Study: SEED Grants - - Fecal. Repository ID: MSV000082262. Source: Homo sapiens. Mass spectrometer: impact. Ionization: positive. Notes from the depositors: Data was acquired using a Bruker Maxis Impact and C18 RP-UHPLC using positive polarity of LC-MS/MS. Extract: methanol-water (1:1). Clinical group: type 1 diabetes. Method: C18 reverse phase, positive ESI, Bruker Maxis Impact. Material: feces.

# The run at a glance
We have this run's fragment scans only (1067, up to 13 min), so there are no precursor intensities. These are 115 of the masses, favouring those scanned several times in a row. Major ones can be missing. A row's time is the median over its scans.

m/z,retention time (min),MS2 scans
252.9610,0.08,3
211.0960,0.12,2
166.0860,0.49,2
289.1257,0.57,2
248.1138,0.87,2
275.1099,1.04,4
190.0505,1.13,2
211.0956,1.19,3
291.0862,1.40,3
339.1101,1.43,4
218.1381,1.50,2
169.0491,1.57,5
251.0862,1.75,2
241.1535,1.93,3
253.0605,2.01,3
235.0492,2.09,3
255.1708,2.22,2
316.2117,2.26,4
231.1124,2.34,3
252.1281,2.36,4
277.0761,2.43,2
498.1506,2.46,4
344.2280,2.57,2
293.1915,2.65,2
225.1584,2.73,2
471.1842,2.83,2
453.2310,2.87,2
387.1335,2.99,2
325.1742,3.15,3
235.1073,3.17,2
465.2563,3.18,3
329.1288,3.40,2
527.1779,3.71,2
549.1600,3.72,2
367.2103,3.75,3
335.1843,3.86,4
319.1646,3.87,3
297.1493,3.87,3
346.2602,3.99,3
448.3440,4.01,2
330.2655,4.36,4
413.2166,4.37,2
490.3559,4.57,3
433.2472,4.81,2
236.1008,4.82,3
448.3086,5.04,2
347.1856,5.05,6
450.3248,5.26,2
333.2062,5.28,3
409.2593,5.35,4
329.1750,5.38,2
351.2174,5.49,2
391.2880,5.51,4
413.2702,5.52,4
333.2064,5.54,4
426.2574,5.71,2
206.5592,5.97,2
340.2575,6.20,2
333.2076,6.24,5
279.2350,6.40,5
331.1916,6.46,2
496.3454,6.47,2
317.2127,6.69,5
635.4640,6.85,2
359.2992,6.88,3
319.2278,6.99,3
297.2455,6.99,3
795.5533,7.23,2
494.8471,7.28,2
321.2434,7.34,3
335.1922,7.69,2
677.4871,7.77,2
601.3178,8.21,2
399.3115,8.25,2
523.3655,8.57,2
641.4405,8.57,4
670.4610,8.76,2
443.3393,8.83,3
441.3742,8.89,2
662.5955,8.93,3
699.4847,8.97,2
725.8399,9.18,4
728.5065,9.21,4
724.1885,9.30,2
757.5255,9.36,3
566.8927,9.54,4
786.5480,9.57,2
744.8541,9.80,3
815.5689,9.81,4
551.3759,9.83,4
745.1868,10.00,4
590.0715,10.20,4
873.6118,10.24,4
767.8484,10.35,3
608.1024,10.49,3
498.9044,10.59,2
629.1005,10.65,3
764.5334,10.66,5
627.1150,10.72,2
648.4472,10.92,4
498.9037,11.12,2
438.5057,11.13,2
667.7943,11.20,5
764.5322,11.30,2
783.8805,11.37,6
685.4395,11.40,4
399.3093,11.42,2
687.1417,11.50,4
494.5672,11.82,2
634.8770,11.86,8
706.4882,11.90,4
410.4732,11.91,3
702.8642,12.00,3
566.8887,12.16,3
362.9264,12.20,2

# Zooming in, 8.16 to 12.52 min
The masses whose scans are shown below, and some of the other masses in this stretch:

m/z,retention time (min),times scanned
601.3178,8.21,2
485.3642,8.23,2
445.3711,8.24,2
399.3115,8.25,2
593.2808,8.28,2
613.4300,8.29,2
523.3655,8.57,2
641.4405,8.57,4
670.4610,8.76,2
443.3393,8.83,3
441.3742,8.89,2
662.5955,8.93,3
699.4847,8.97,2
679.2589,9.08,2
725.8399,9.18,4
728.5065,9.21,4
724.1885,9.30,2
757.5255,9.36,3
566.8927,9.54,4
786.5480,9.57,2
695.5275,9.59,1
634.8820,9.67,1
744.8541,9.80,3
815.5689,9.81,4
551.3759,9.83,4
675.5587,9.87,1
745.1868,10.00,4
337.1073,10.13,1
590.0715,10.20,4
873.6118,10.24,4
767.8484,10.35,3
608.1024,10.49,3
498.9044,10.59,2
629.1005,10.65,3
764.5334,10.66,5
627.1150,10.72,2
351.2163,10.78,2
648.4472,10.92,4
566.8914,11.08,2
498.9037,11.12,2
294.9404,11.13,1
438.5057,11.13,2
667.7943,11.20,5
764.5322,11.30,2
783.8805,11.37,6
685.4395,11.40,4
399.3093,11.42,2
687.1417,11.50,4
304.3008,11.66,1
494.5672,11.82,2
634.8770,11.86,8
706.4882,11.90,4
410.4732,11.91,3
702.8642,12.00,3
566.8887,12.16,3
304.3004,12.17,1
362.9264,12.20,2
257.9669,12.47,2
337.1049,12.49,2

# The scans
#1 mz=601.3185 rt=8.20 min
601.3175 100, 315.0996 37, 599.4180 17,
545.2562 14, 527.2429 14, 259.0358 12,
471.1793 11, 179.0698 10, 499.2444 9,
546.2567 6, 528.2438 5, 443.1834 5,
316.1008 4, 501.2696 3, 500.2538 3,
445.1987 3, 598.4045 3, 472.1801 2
C28H51NaO10P+; most likely C28H51O10P as [M+Na]+. No structure assigned. A better scan would help confirm this. Confidence 0.76.
Peak assignments: 443.1834 C19H33NaO8P+; 471.1793 C20H33NaO9P+; 527.2429 C24H41NaO9P+ loss of C4H10O; 545.2562 C24H43NaO10P+ loss of C4H8; 601.3175 C28H51NaO10P+ precursor

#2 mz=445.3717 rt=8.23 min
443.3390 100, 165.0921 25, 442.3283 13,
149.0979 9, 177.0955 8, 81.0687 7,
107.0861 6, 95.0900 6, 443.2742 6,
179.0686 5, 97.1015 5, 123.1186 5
Ion formula C29H49O3+; adduct and structure open. A better scan would help confirm this. Some main peaks are unassigned, so the spectrum may be mixed.

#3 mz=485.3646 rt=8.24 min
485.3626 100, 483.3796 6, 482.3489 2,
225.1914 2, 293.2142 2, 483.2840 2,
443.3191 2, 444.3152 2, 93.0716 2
Ion formula C29H50NaO4+; adduct and structure open. Another ion of the same compound would help confirm this.

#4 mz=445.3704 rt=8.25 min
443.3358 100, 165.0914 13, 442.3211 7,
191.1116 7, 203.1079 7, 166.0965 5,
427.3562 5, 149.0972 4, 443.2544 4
C29H49O3+; most likely C29H48O3 as [M+H]+. No structure assigned. Some main peaks are unassigned, so the spectrum may be mixed.

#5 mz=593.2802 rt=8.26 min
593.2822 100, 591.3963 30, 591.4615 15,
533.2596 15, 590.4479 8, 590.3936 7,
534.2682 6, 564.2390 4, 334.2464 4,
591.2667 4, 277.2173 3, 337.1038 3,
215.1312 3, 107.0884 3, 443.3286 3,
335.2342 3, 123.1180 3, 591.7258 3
Mass differences fit C2H4O2 to 533.2596. Small ions: 123.1180 C9H15+. Formula: undetermined. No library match.

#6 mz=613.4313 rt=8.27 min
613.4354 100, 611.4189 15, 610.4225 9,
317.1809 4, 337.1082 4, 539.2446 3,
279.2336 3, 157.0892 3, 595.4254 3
Best ion formula, uncertain: C32H62NaO9+. Another ion of the same compound would help confirm this.

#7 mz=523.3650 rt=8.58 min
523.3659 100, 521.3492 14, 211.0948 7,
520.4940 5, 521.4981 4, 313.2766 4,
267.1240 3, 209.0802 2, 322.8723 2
Best ion formula, uncertain: C28H52NaO7+. A better scan would help confirm this.

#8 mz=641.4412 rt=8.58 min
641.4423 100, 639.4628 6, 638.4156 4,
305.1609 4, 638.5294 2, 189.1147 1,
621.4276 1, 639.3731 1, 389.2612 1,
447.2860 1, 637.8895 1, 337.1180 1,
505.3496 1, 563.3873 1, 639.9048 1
Mass differences fit HF to 621.4276, C6H6 to 563.3873. Formula: undetermined. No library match.

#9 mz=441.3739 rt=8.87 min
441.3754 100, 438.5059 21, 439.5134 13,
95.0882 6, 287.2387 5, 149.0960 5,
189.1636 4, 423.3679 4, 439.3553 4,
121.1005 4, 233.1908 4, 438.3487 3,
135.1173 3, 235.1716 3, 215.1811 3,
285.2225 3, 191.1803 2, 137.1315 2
Ion formula C30H49O2+; adduct and structure open. A better scan would help confirm this.

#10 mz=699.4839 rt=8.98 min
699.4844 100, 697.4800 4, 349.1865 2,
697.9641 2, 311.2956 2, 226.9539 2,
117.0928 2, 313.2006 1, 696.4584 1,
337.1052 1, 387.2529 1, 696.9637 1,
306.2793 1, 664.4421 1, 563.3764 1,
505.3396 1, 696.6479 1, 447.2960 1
Mass differences fit H2O + NH3 to 664.4421. Formula: undetermined. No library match.

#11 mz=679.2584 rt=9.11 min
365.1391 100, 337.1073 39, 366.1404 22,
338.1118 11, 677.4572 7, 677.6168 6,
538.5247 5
Ranked ion formulas (unconfirmed): C40H39O10+ 0.28. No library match.

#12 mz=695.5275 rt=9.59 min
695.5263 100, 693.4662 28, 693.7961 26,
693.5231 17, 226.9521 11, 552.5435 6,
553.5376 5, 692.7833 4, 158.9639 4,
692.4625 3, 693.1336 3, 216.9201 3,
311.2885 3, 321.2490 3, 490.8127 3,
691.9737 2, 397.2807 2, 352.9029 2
Likely inorganic or metal-containing ion. Confidence 0.80.

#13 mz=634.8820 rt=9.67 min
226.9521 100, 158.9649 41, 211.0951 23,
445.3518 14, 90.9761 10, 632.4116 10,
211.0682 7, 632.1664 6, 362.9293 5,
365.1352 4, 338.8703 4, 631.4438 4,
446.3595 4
Likely inorganic or metal-containing ion. Confidence 0.80.

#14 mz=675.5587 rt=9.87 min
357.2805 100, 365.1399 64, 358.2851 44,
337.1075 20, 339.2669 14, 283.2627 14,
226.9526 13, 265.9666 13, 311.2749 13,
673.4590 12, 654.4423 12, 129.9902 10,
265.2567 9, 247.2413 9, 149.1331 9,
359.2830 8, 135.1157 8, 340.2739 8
Best ion formula, uncertain: C42H75O6+. Confidence 0.68.
Candidates for C42H74O6 [M+H]+, with the chance of each: CCCCCCC(O)CCCCCCCCCCC(=O)OC1CCC2(C)C(CCC3C2CC(O)C2(C)C(C(C)CCC(=O)O)CCC32)C1 (in silico), p=7%; CCCCCCC(O)CCCCCCCCCCC(=O)OC1CCC2(C)C(C1)CC(O)C1C2CCC2(C)C(C(C)CCC(=O)O)CCC12 (in silico), p=4%; not listed, p=89%
Peak assignments: 135.1157 C10H15+; 149.1331 C11H17+; 247.2413 C18H31+; 283.2627 C18H35O2+; 311.2749 C23H35+; 339.2669 C24H35O+; 357.2805 C24H37O2+

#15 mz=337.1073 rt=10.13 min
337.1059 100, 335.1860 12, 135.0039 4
Ion formula C18H18NaO5+; adduct and structure open. Another ion of the same compound would help confirm this.

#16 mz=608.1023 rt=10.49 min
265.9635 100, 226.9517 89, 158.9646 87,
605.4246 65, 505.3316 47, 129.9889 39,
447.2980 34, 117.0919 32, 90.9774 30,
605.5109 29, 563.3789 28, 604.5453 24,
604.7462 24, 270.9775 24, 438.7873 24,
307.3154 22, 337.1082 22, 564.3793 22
Likely inorganic or metal-containing ion. A better scan would help confirm this. Confidence 0.74.

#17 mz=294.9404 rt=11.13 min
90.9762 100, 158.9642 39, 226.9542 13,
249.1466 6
Likely salt cluster ion. Confidence 0.80.

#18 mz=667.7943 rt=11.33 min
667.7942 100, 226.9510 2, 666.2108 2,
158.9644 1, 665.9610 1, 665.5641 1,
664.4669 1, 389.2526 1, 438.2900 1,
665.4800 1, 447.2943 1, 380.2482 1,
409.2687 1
Likely inorganic or metal-containing ion. A better scan would help confirm this. Confidence 0.75.

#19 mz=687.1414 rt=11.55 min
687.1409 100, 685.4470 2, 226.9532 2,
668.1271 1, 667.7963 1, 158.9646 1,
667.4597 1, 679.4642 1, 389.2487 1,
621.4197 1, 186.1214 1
Likely inorganic or metal-containing ion. A better scan would help confirm this. Confidence 0.75.

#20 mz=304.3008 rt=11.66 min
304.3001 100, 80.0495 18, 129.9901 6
[M]+ of C21H38N: Cetylpyridinium, CCCCCCCCCCCCCCCC[n+]1ccccc1, or an isomer much like it. Confidence 0.91. Class: Pyridines and derivatives.
Peak assignments: 80.0495 C5H6N+; 304.3001 C21H38N+ precursor

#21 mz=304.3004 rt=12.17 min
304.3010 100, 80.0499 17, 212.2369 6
Tentatively Cetylpyridinium, CCCCCCCCCCCCCCCC[n+]1ccccc1 or a related isomer (C21H38N, [M]+). A better scan would help confirm this. Confidence 0.61.
Peak assignments: 80.0499 C5H6N+; 212.2369 C14H30N+ loss of C7H8; 304.3010 C21H38N+ precursor

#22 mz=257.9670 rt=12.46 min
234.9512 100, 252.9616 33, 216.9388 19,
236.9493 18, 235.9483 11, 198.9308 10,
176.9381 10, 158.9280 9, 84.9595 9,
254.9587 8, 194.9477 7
Likely inorganic or metal-containing ion. Confidence 0.80.

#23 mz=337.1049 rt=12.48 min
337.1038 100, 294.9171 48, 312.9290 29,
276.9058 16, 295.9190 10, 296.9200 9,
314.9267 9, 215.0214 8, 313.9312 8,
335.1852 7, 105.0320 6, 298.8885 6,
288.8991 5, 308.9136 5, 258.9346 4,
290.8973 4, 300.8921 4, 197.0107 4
Best ion formula, uncertain: C18H18NaO5+. Another ion of the same compound would help confirm this.

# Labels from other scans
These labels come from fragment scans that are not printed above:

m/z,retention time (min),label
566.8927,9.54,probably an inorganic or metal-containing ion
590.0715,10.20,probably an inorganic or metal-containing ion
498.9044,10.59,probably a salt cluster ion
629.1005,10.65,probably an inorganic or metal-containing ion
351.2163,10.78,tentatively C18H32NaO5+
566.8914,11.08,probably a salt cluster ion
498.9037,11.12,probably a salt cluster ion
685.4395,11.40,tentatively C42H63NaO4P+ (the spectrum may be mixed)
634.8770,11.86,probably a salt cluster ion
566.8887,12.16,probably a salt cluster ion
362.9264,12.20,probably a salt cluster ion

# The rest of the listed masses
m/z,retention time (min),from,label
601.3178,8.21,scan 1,probably C28H51O10P [M+Na]+
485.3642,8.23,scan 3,probably C29H50NaO4+
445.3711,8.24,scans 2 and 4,probably C29H48O3 [M+H]+ (the spectrum may be mixed)
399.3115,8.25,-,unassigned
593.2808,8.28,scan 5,unassigned
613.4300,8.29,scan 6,tentatively C32H62NaO9+
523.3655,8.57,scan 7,tentatively C28H52NaO7+
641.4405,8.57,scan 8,unassigned
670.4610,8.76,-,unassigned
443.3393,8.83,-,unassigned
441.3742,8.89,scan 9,probably C30H49O2+
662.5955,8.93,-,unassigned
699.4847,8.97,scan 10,unassigned
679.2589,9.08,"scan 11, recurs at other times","unassigned (perhaps background, or a peak's tail)"
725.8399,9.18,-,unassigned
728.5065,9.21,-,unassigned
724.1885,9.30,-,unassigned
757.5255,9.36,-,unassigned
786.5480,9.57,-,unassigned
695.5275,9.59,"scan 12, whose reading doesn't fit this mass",unassigned
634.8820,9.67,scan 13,probably an inorganic or metal-containing ion
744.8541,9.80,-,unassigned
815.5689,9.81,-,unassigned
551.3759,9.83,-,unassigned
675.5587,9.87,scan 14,tentatively C42H75O6+
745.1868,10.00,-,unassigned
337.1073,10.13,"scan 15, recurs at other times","probably C18H18NaO5+ (perhaps background, or a peak's tail)"
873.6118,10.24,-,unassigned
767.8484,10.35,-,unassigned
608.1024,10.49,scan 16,probably an inorganic or metal-containing ion
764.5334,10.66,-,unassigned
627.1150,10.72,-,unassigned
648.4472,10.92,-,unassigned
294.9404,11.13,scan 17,probably a salt cluster ion
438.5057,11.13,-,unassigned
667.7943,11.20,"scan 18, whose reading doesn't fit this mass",unassigned
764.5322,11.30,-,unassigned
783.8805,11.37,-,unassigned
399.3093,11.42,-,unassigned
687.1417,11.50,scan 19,probably an inorganic or metal-containing ion
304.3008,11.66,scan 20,"Cetylpyridinium or an isomer, C21H38N [M]+, usually a lab contaminant"
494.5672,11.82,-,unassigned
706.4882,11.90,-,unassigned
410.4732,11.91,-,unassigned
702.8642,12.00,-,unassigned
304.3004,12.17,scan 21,"tentatively Cetylpyridinium or an isomer, C21H38N [M]+, usually a lab contaminant"
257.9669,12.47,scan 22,probably an inorganic or metal-containing ion
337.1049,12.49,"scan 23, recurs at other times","tentatively C18H18NaO5+ (perhaps background, or a peak's tail)"